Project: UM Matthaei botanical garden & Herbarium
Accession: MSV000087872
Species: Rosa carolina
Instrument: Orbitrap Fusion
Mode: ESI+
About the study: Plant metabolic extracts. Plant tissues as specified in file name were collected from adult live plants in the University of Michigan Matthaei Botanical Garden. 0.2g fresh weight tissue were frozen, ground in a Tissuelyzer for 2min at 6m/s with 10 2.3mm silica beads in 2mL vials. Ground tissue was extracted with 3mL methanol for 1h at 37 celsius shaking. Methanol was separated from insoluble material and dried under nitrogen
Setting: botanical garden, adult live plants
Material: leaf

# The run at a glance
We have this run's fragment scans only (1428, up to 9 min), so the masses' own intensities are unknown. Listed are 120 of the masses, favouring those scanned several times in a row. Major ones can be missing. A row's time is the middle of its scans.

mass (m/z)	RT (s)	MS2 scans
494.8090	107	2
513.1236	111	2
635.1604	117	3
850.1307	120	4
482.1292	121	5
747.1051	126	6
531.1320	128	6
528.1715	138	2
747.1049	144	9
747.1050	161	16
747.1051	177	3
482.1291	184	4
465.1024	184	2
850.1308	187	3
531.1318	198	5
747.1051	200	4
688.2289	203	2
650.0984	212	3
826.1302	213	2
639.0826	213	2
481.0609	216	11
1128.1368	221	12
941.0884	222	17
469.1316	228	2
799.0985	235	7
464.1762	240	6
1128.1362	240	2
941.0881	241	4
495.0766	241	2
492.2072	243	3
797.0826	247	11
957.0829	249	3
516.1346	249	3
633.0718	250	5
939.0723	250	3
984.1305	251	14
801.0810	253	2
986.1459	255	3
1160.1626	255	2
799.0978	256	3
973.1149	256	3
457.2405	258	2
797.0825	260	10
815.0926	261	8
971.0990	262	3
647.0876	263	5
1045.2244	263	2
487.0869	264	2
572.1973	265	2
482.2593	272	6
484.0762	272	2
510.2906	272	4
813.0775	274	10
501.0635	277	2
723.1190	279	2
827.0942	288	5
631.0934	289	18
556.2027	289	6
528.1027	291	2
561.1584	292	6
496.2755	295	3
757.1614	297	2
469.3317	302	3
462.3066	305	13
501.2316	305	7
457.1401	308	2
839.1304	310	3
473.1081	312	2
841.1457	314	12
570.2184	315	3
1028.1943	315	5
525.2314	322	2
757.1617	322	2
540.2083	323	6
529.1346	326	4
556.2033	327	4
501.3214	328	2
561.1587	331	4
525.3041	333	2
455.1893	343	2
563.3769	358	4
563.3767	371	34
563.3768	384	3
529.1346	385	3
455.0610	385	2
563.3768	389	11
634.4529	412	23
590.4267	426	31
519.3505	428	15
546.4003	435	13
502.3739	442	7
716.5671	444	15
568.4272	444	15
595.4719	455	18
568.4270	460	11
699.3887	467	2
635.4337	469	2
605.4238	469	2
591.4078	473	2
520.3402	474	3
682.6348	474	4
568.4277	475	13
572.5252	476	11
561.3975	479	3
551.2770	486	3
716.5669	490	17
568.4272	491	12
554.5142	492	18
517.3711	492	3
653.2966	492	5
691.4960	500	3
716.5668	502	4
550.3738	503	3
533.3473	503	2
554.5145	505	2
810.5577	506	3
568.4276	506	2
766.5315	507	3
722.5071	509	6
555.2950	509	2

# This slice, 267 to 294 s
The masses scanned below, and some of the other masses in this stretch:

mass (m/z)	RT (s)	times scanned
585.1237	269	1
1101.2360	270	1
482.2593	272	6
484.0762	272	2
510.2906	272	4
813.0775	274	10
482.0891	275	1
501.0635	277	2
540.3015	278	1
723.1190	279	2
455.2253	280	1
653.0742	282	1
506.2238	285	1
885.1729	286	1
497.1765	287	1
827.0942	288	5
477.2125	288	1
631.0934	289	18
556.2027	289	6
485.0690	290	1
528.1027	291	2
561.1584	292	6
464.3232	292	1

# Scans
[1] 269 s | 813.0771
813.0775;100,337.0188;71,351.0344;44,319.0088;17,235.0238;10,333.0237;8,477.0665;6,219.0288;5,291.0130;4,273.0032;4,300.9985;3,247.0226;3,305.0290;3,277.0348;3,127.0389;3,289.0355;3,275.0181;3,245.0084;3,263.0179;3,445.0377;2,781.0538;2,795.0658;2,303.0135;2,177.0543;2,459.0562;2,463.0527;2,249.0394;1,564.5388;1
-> Tentative composition C35H25O23+. Estimated probability 0.60.
Peak assignments: 127.0389 C6H7O3+; 219.0288 C11H7O5+; 235.0238 C11H7O6+; 277.0348 C13H9O7+; 291.0130 C13H7O8+; 305.0290 C14H9O8+; 333.0237 C15H9O9+; 337.0188 C14H9O10+; 351.0344 C15H11O10+; 477.0665 C21H17O13+; 813.0775 precursor

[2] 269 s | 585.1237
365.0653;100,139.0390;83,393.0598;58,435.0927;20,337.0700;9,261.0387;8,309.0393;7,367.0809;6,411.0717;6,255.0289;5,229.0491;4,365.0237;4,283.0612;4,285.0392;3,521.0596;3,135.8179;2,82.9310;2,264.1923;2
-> Tentative composition C26H26NaO14+. A better scan would help confirm this. Estimated probability 0.62.
Peak assignments: 139.0390 C7H7O3+; 229.0491 C13H9O4+; 261.0387 C13H9O6+; 309.0393 C17H9O6+; 411.0717 C21H15O9+ (loss of C5H11NaO5); 435.0927 C20H19O11+ (loss of C6H7NaO3)

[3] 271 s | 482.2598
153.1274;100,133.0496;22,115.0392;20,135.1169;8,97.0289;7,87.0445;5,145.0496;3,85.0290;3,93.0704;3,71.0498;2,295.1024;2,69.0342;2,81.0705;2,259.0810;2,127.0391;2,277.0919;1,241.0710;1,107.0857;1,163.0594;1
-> Likely formula C21H36O11 ([M+NH4]+, ion C21H40NO11+). Estimated probability 0.98.
Peak assignments: 87.0445 C4H7O2+; 97.0289 C5H5O2+; 115.0392 C5H7O3+; 133.0496 C5H9O4+; 135.1169 C10H15+; 153.1274 C10H17O+
Chance of each structure for C21H36O11 [M+NH4]+: C=CC1(C)CCC(C(C)(C)OC2OC(COC3OCC(O)(CO)C3O)C(O)C(O)C2O)O1: 0.13; CC1(C)C2CCC(O)(COC3OC(COC4OCC(O)(CO)C4O)C(O)C(O)C3O)C1C2: 0.04; CC1(C)OC2(C)CCC1CC2OC1OC(COC2OCC(O)(CO)C2O)C(O)C(O)C1O: 0.04; Linalool oxide D 3-[apiosyl-(1->6)-glucoside], C=CC1(C)CCC(OC2OC(COC3OCC(O)(CO)C3O)C(O)C(O)C2O)C(C)(C)O1: 0.04; something else: 0.75

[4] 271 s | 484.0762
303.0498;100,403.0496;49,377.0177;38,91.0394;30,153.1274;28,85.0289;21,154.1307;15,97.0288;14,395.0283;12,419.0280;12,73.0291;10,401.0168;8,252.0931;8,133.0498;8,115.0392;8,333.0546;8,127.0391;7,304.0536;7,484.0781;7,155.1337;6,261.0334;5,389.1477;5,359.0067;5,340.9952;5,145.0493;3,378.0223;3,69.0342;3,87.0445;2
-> By mass alone: 127.0391 C6H7O3+, 115.0392 C5H7O3+, 97.0288 C5H5O2+, 91.0394 C3H7O3+, 85.0289 C4H5O2+, 73.0291 C3H5O2+.

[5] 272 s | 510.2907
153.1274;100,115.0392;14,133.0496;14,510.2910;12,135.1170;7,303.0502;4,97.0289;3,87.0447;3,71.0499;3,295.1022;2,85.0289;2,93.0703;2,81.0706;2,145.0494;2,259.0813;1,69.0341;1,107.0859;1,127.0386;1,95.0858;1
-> Tentative composition C23H44NO11+. Estimated probability 0.61.
Peak assignments: 115.0392 C5H7O3+; 133.0496 C5H9O4+; 135.1170 C10H15+; 153.1274 C10H17O+; 510.2910 precursor

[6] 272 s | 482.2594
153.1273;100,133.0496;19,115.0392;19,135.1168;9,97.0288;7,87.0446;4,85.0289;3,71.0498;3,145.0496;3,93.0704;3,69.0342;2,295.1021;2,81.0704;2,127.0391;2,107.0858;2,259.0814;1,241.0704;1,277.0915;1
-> Likely formula C21H36O11 ([M+NH4]+, ion C21H40NO11+). Estimated probability 0.98.
Peak assignments: 87.0446 C4H7O2+; 97.0288 C5H5O2+; 115.0392 C5H7O3+; 133.0496 C5H9O4+; 135.1168 C10H15+; 153.1273 C10H17O+
Chance of each structure for C21H36O11 [M+NH4]+: C=CC1(C)CCC(C(C)(C)OC2OC(COC3OCC(O)(CO)C3O)C(O)C(O)C2O)O1: 0.13; CC1(C)C2CCC(O)(COC3OC(COC4OCC(O)(CO)C4O)C(O)C(O)C3O)C1C2: 0.04; CC1(C)OC2(C)CCC1CC2OC1OC(COC2OCC(O)(CO)C2O)C(O)C(O)C1O: 0.04; Linalool oxide D 3-[apiosyl-(1->6)-glucoside], C=CC1(C)CCC(OC2OC(COC3OCC(O)(CO)C3O)C(O)C(O)C2O)C(C)(C)O1: 0.04; something else: 0.75

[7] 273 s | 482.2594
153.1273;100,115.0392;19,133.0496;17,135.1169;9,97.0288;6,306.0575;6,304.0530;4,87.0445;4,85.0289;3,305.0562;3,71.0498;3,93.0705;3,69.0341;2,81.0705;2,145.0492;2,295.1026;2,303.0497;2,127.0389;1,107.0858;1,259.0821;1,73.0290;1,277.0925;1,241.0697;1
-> Likely formula C21H36O11 ([M+NH4]+, ion C21H40NO11+). Estimated probability 0.97.
Peak assignments: 97.0288 C5H5O2+; 115.0392 C5H7O3+; 133.0496 C5H9O4+; 135.1169 C10H15+; 153.1273 C10H17O+
Chance of each structure for C21H36O11 [M+NH4]+: C=CC1(C)CCC(C(C)(C)OC2OC(COC3OCC(O)(CO)C3O)C(O)C(O)C2O)O1: 0.13; CC1(C)C2CCC(O)(COC3OC(COC4OCC(O)(CO)C4O)C(O)C(O)C3O)C1C2: 0.04; CC1(C)OC2(C)CCC1CC2OC1OC(COC2OCC(O)(CO)C2O)C(O)C(O)C1O: 0.04; Linalool oxide D 3-[apiosyl-(1->6)-glucoside], C=CC1(C)CCC(OC2OC(COC3OCC(O)(CO)C3O)C(O)C(O)C2O)C(C)(C)O1: 0.04; something else: 0.75

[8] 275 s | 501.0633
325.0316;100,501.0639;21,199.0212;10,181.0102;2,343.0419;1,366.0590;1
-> [M+Na]+ of C21H18O13; probably Quercetin-3-O-glucuronide, O=C(O)C1OC(Oc2c(-c3ccc(O)c(O)c3)oc3cc(O)cc(O)c3c2=O)C(O)C(O)C1O or a near isomer. Estimated probability 0.84. Class: Flavonoids.
Peak assignments: 199.0212 C6H8NaO6+; 325.0316 C15H10NaO7+ (loss of C6H8O6); 501.0639 precursor

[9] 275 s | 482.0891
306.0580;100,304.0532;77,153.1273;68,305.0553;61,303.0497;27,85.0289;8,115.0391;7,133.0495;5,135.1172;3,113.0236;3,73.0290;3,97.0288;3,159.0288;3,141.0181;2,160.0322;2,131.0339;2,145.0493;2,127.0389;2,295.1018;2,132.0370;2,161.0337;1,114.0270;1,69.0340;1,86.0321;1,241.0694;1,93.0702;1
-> Losses from the precursor: C6H8O6 to 306.0580. By mass alone: 115.0391 C5H7O3+, 85.0289 C4H5O2+.

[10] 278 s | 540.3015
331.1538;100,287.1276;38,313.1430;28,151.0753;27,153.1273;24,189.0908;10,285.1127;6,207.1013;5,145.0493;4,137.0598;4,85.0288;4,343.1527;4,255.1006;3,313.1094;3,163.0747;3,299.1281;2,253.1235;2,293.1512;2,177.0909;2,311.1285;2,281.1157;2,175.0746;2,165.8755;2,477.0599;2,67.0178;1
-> Tentative composition C24H46NO12+. A better scan would help confirm this. Much of the strong signal is not assigned to this ion.

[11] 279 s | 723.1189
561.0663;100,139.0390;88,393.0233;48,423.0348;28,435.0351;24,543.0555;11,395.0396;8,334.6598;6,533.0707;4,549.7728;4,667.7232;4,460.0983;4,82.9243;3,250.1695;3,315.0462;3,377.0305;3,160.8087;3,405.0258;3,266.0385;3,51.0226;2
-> Losses from the precursor: C6H10O5 to 561.0663, C6H12O6 to 543.0555.

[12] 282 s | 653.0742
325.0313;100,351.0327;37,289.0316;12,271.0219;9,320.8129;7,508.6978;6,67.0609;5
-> Tentatively O=C(OC1C(Oc2c(-c3ccc(O)c(O)c3)oc3cc(O)cc(O)c3c2=O)OC(C(=O)O)C(O)C1O)c1cc(O)c(O)c(O)c1 or a related isomer (C28H22O17, [M+Na]+). Estimated probability 0.52. Class: Flavonoids.
Peak assignments: 271.0219 C12H8NaO6+; 289.0316 C12H10NaO7+; 325.0313 C15H10NaO7+; 351.0327 C13H12NaO10+
Chance of each structure for C28H22O17 [M+Na]+: O=C(OC1C(Oc2c(-c3ccc(O)c(O)c3)oc3cc(O)cc(O)c3c2=O)OC(C(=O)O)C(O)C1O)c1cc(O)c(O)c(O)c1: 0.13; something else: 0.87

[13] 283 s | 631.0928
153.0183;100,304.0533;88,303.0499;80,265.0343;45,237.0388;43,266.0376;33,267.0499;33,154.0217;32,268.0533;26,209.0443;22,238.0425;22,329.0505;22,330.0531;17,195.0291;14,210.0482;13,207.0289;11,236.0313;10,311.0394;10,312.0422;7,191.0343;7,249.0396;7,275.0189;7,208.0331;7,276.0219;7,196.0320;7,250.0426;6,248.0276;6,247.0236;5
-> Tentatively O=C(OC1C(Oc2c(-c3ccc(O)c(O)c3)oc3cc(O)cc(O)c3c2=O)OC(C(=O)O)C(O)C1O)c1cc(O)c(O)c(O)c1 or a related isomer (C28H22O17, [M+H]+). Estimated probability 0.52. Class: Flavonoids.
Peak assignments: 153.0183 C7H5O4+; 191.0343 C10H7O4+; 195.0291 C9H7O5+; 207.0289 C10H7O5+; 209.0443 C10H9O5+; 236.0313 C11H8O6+•; 237.0388 C11H9O6+; 247.0236 C12H7O6+; 249.0396 C12H9O6+; 265.0343 C12H9O7+; 267.0499 C12H11O7+; 275.0189 C13H7O7+; 303.0499 C15H11O7+; 311.0394 C13H11O9+; 329.0505 C13H13O10+
Chance of each structure for C28H22O17 [M+H]+: O=C(OC1C(Oc2c(-c3ccc(O)c(O)c3)oc3cc(O)cc(O)c3c2=O)OC(C(=O)O)C(O)C1O)c1cc(O)c(O)c(O)c1: 0.35; something else: 0.65

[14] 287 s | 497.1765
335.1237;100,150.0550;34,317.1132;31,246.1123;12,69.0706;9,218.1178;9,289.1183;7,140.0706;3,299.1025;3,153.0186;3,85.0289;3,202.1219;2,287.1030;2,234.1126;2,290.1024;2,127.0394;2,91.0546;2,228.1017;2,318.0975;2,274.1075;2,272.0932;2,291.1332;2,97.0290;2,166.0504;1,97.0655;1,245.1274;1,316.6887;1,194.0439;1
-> Likely formula C22H28N2O11 ([M+H]+, ion C22H29N2O11+). Estimated probability 0.72.
Peak assignments: 69.0706 C5H9+; 150.0550 C8H8NO2+; 218.1178 C13H16NO2+; 246.1123 C14H16NO3+; 289.1183 C15H17N2O4+; 317.1132 C16H17N2O5+ (loss of C6H12O6); 335.1237 C16H19N2O6+ (loss of C6H10O5)

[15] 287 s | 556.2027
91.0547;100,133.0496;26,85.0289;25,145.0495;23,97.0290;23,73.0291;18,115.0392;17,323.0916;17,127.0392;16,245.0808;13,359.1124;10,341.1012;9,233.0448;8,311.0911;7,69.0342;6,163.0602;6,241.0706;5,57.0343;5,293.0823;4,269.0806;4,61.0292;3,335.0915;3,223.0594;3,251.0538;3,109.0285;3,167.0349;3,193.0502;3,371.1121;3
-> Likely formula C25H30O13 ([M+NH4]+, ion C25H34NO13+). Estimated probability 0.97.
Peak assignments: 57.0343 C3H5O+; 69.0342 C4H5O+; 73.0291 C3H5O2+; 85.0289 C4H5O2+; 91.0547 C7H7+; 97.0290 C5H5O2+; 115.0392 C5H7O3+; 127.0392 C6H7O3+; 133.0496 C5H9O4+; 145.0495 C6H9O4+; 163.0602 C6H11O5+; 233.0448 C12H9O5+; 241.0706 C11H13O6+; 245.0808 C14H13O4+; 293.0823 C18H13O4+; 359.1124 C19H19O7+ (loss of C6H15NO6)
Chance of each structure for C25H30O13 [M+NH4]+: O=C(OCc1ccccc1)c1cc(O)ccc1OC1OC(COC2OCC(O)C(O)C2O)C(O)C(O)C1O (in silico): 0.08; O=C(OCc1ccccc1)c1c(O)cccc1OC1OC(COC2OCC(O)C(O)C2O)C(O)C(O)C1O (in silico): 0.05; O=C(OCc1ccccc1)c1ccc(OC2OC(COC3OCC(O)C(O)C3O)C(O)C(O)C2O)cc1O: 0.04; something else: 0.83

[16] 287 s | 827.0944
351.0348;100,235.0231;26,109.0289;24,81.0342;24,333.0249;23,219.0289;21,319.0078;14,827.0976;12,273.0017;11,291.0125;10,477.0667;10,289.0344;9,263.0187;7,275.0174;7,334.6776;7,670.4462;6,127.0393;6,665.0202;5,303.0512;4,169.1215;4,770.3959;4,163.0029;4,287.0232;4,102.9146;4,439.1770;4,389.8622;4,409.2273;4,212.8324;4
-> Tentative composition C36H27O23+. Estimated probability 0.68.
Peak assignments: 81.0342 C5H5O+; 109.0289 C6H5O2+; 127.0393 C6H7O3+; 219.0289 C11H7O5+; 235.0231 C11H7O6+; 263.0187 C12H7O7+; 289.0344 C14H9O7+; 291.0125 C13H7O8+; 303.0512 C15H11O7+; 333.0249 C15H9O9+; 351.0348 C15H11O10+; 477.0667 C21H17O13+; 827.0976 precursor

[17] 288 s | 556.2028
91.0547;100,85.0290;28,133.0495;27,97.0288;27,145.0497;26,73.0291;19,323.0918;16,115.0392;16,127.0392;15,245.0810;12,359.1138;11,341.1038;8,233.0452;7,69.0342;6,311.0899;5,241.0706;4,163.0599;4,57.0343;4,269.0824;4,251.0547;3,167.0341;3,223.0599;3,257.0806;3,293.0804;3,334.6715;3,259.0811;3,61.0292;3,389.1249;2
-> Likely formula C25H30O13 ([M+NH4]+, ion C25H34NO13+). Estimated probability 0.97.
Peak assignments: 69.0342 C4H5O+; 73.0291 C3H5O2+; 85.0290 C4H5O2+; 91.0547 C7H7+; 97.0288 C5H5O2+; 115.0392 C5H7O3+; 127.0392 C6H7O3+; 133.0495 C5H9O4+; 145.0497 C6H9O4+; 163.0599 C6H11O5+; 233.0452 C12H9O5+; 241.0706 C11H13O6+; 245.0810 C14H13O4+; 359.1138 C19H19O7+ (loss of C6H15NO6)
Chance of each structure for C25H30O13 [M+NH4]+: O=C(OCc1ccccc1)c1cc(O)ccc1OC1OC(COC2OCC(O)C(O)C2O)C(O)C(O)C1O (in silico): 0.08; O=C(OCc1ccccc1)c1c(O)cccc1OC1OC(COC2OCC(O)C(O)C2O)C(O)C(O)C1O (in silico): 0.05; O=C(OCc1ccccc1)c1ccc(OC2OC(COC3OCC(O)C(O)C3O)C(O)C(O)C2O)cc1O: 0.04; something else: 0.83

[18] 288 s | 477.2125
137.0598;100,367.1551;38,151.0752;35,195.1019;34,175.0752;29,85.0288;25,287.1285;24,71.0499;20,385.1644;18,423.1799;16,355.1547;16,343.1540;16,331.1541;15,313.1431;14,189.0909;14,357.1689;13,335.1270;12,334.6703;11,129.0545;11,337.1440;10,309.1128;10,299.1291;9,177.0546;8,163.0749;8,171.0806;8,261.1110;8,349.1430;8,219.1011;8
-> Likely formula C25H32O9 ([M+H]+, ion C25H33O9+). Estimated probability 0.84.
Peak assignments: 71.0499 C4H7O+; 85.0288 C4H5O2+; 129.0545 C6H9O3+; 137.0598 C8H9O2+; 151.0752 C9H11O2+; 163.0749 C10H11O2+; 171.0806 C12H11O+; 175.0752 C11H11O2+; 177.0546 C10H9O3+; 189.0909 C12H13O2+; 195.1019 C11H15O3+; 219.1011 C13H15O3+; 287.1285 C17H19O4+ (loss of C8H14O5); 299.1291 C18H19O4+ (loss of C7H14O5); 313.1431 C19H21O4+ (loss of C6H12O5); 331.1541 C19H23O5+ (loss of C6H10O4); 343.1540 C20H23O5+ (loss of C5H10O4); 349.1430 C22H21O4+; 355.1547 C21H23O5+ (loss of C4H10O4); 357.1689 C21H25O5+ (loss of C4H8O4); 367.1551 C22H23O5+; 385.1644 C22H25O6+ (loss of C3H8O3); 423.1799 C25H27O6+ (loss of 3 H2O)

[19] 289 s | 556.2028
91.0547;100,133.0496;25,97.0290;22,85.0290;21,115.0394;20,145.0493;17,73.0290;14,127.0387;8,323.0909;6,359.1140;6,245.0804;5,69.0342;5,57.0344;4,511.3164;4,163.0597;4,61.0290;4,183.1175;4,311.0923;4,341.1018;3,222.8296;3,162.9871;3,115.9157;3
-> Likely formula C25H30O13 ([M+NH4]+, ion C25H34NO13+). Estimated probability 0.99.
Peak assignments: 57.0344 C3H5O+; 61.0290 C2H5O2+; 69.0342 C4H5O+; 73.0290 C3H5O2+; 85.0290 C4H5O2+; 91.0547 C7H7+; 97.0290 C5H5O2+; 115.0394 C5H7O3+; 127.0387 C6H7O3+; 133.0496 C5H9O4+; 145.0493 C6H9O4+; 163.0597 C6H11O5+; 245.0804 C14H13O4+; 359.1140 C19H19O7+ (loss of C6H15NO6)
Chance of each structure for C25H30O13 [M+NH4]+: O=C(OCc1ccccc1)c1cc(O)ccc1OC1OC(COC2OCC(O)C(O)C2O)C(O)C(O)C1O (in silico): 0.08; O=C(OCc1ccccc1)c1c(O)cccc1OC1OC(COC2OCC(O)C(O)C2O)C(O)C(O)C1O (in silico): 0.05; O=C(OCc1ccccc1)c1ccc(OC2OC(COC3OCC(O)C(O)C3O)C(O)C(O)C2O)cc1O: 0.04; something else: 0.83

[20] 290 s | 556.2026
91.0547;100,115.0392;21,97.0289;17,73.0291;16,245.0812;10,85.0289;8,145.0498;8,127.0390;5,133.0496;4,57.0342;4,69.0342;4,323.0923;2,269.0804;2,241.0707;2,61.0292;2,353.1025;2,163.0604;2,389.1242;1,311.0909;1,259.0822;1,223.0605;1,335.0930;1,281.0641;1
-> Likely formula C25H30O13 ([M+NH4]+, ion C25H34NO13+). Estimated probability 1.00.
Peak assignments: 57.0342 C3H5O+; 73.0291 C3H5O2+; 85.0289 C4H5O2+; 91.0547 C7H7+; 97.0289 C5H5O2+; 115.0392 C5H7O3+; 127.0390 C6H7O3+; 133.0496 C5H9O4+; 145.0498 C6H9O4+; 245.0812 C14H13O4+
Chance of each structure for C25H30O13 [M+NH4]+: O=C(OCc1ccccc1)c1cc(O)ccc1OC1OC(COC2OCC(O)C(O)C2O)C(O)C(O)C1O (in silico): 0.08; O=C(OCc1ccccc1)c1c(O)cccc1OC1OC(COC2OCC(O)C(O)C2O)C(O)C(O)C1O (in silico): 0.05; O=C(OCc1ccccc1)c1ccc(OC2OC(COC3OCC(O)C(O)C3O)C(O)C(O)C2O)cc1O: 0.04; something else: 0.83

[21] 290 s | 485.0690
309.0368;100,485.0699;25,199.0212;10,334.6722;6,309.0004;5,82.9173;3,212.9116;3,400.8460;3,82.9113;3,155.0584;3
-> [M+Na]+ of C21H18O12; probably Scutellarein-7-glucuronide, O=C(O)C1OC(Oc2cc3oc(-c4ccc(O)cc4)cc(=O)c3c(O)c2O)C(O)C(O)C1O or a near isomer. Estimated probability 0.79. Class: Flavonoids.
Peak assignments: 199.0212 C6H8NaO6+; 309.0368 C15H10NaO6+ (loss of C6H8O6); 485.0699 precursor
Chance of each structure for C21H18O12 [M+Na]+: Scutellarein-7-glucuronide, O=C(O)C1OC(Oc2cc3oc(-c4ccc(O)cc4)cc(=O)c3c(O)c2O)C(O)C(O)C1O: 0.18; Kaempferol 3-glucuronide, O=C(O)C1OC(Oc2c(-c3ccc(O)cc3)oc3cc(O)cc(O)c3c2=O)C(O)C(O)C1O: 0.07; Luteolin 7-glucuronide, O=C(O)C1OC(Oc2cc(O)c3c(=O)cc(-c4ccc(O)c(O)c4)oc3c2)C(O)C(O)C1O: 0.06; something else: 0.69

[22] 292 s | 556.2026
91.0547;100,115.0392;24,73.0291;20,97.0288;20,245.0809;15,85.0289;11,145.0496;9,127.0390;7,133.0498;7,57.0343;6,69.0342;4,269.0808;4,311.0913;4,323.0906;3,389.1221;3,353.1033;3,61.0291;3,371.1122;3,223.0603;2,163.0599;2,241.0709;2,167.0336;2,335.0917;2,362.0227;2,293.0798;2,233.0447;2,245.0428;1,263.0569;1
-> Likely formula C25H30O13 ([M+NH4]+, ion C25H34NO13+). Estimated probability 0.99.
Peak assignments: 57.0343 C3H5O+; 73.0291 C3H5O2+; 85.0289 C4H5O2+; 91.0547 C7H7+; 97.0288 C5H5O2+; 115.0392 C5H7O3+; 127.0390 C6H7O3+; 133.0498 C5H9O4+; 145.0496 C6H9O4+; 245.0809 C14H13O4+
Chance of each structure for C25H30O13 [M+NH4]+: O=C(OCc1ccccc1)c1cc(O)ccc1OC1OC(COC2OCC(O)C(O)C2O)C(O)C(O)C1O (in silico): 0.08; O=C(OCc1ccccc1)c1c(O)cccc1OC1OC(COC2OCC(O)C(O)C2O)C(O)C(O)C1O (in silico): 0.05; O=C(OCc1ccccc1)c1ccc(OC2OC(COC3OCC(O)C(O)C3O)C(O)C(O)C2O)cc1O: 0.04; something else: 0.83

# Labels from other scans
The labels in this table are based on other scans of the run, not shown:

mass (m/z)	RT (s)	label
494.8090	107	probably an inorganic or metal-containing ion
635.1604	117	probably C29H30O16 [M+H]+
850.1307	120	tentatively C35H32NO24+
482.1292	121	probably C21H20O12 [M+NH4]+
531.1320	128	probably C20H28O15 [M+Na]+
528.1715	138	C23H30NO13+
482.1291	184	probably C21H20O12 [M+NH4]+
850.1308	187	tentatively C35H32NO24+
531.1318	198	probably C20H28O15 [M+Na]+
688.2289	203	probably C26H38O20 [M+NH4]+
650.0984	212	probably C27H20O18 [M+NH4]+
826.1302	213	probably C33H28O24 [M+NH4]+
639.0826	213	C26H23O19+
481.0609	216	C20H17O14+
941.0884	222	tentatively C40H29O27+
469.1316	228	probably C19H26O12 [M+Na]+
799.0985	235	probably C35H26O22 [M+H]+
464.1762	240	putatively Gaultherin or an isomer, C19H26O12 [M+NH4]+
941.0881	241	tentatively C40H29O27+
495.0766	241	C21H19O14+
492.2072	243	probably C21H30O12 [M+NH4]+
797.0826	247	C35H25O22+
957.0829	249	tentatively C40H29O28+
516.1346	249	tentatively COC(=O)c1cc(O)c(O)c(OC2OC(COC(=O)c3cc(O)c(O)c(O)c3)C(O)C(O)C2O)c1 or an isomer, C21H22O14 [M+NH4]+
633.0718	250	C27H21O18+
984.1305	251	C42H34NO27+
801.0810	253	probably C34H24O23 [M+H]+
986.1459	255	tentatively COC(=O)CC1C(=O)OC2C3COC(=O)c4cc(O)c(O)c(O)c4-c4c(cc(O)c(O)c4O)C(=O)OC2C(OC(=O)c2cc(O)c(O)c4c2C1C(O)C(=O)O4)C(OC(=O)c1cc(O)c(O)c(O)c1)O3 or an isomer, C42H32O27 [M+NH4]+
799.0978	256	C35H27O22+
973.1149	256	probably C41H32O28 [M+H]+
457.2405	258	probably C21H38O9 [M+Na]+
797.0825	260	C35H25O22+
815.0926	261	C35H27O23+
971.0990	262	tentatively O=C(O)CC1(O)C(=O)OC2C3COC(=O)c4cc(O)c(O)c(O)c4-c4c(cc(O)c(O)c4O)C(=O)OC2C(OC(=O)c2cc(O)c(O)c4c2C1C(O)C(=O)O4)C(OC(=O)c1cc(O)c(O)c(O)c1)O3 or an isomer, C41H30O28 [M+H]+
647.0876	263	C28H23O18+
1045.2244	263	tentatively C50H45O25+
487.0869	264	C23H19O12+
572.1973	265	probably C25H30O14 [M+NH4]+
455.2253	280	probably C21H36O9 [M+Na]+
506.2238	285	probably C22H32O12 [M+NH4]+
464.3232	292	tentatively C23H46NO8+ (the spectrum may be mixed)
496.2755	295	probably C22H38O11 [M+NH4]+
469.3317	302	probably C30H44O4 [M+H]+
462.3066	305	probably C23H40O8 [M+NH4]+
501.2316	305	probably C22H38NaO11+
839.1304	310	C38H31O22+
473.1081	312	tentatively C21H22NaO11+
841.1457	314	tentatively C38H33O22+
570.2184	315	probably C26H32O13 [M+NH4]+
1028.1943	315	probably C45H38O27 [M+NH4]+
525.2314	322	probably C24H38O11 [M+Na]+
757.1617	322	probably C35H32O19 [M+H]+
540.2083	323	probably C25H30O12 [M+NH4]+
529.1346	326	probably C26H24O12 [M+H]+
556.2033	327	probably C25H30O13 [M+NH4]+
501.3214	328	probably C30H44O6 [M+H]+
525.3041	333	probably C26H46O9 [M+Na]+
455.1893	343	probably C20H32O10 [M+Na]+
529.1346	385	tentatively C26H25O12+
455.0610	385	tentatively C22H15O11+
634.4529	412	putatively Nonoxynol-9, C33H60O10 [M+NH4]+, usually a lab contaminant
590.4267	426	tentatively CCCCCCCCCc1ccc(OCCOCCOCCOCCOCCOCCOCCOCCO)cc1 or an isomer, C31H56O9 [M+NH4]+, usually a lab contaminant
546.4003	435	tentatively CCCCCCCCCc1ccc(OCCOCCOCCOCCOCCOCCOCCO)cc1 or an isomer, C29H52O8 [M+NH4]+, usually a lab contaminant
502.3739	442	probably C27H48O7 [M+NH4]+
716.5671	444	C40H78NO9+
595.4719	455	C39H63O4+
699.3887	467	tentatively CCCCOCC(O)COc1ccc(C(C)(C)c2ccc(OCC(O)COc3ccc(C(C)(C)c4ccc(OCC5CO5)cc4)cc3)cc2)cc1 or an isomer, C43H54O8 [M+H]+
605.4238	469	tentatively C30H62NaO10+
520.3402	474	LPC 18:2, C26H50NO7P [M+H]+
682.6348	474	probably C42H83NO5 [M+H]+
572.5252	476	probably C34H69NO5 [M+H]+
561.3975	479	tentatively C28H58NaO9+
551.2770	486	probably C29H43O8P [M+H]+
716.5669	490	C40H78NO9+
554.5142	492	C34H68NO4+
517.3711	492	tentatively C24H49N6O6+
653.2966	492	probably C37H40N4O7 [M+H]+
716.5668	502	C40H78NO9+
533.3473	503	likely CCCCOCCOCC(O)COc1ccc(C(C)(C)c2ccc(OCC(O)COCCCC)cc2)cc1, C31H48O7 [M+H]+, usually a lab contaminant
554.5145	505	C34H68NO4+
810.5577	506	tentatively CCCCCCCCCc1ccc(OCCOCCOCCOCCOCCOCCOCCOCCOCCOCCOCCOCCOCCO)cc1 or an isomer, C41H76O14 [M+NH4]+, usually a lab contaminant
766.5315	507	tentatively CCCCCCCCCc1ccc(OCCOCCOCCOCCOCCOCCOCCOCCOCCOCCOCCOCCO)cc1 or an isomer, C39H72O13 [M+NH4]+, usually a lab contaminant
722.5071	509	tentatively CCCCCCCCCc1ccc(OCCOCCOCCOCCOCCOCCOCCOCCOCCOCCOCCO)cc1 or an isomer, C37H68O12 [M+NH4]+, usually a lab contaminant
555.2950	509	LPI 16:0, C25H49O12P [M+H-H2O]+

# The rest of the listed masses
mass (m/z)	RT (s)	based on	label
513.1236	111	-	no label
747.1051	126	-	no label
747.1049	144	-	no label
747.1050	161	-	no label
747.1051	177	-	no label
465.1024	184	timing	probably [M+H]+ of the molecule that gives 482.1291 (C21H20O12)
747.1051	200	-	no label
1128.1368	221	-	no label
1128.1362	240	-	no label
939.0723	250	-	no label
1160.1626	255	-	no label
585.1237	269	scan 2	tentatively C26H26NaO14+
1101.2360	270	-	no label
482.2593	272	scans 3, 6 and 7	probably C21H36O11 [M+NH4]+
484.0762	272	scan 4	no label
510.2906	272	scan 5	tentatively C23H44NO11+
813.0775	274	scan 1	tentatively C35H25O23+
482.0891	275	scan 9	no label
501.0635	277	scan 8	likely Quercetin-3-O-glucuronide or an isomer, C21H18O13 [M+Na]+
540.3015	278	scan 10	tentatively C24H46NO12+ (the spectrum may be mixed)
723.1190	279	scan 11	no label
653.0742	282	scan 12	tentatively O=C(OC1C(Oc2c(-c3ccc(O)c(O)c3)oc3cc(O)cc(O)c3c2=O)OC(C(=O)O)C(O)C1O)c1cc(O)c(O)c(O)c1 or an isomer, C28H22O17 [M+Na]+
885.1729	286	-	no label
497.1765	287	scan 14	probably C22H28N2O11 [M+H]+
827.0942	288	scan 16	tentatively C36H27O23+
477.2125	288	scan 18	probably C25H32O9 [M+H]+
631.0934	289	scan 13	tentatively O=C(OC1C(Oc2c(-c3ccc(O)c(O)c3)oc3cc(O)cc(O)c3c2=O)OC(C(=O)O)C(O)C1O)c1cc(O)c(O)c(O)c1 or an isomer, C28H22O17 [M+H]+
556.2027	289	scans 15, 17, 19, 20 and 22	probably C25H30O13 [M+NH4]+
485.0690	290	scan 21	likely Scutellarein-7-glucuronide or an isomer, C21H18O12 [M+Na]+
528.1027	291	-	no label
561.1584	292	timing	probably [M+Na]+ of the molecule that gives 556.2027 (C25H30O13)
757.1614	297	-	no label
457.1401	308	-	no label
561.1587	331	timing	probably [M+Na]+ of the molecule that gives 556.2033 (C25H30O13)
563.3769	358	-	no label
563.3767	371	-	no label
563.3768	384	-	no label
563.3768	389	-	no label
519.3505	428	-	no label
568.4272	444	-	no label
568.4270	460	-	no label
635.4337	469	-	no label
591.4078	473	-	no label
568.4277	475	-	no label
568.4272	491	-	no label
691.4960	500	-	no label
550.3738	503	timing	probably [M+NH4]+ of the molecule that gives 533.3473 (C31H48O7), usually a lab contaminant
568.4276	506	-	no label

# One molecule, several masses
- At 184 s, 2 masses probably come from one molecule, C21H20O12: 482.1291 [M+NH4]+ and 465.1024 [M+H]+.
- At 289 s, 2 masses probably come from one molecule, C25H30O13: 556.2027 [M+NH4]+ and 561.1584 [M+Na]+.
- At 327 s, 2 masses probably come from one molecule, C25H30O13: 556.2033 [M+NH4]+ and 561.1587 [M+Na]+.
- At 503 s, 2 masses probably come from one molecule, likely CCCCOCCOCC(O)COc1ccc(C(C)(C)c2ccc(OCC(O)COCCCC)cc2)cc1 (C31H48O7), usually a lab contaminant: 533.3473 [M+H]+ and 550.3738 [M+NH4]+.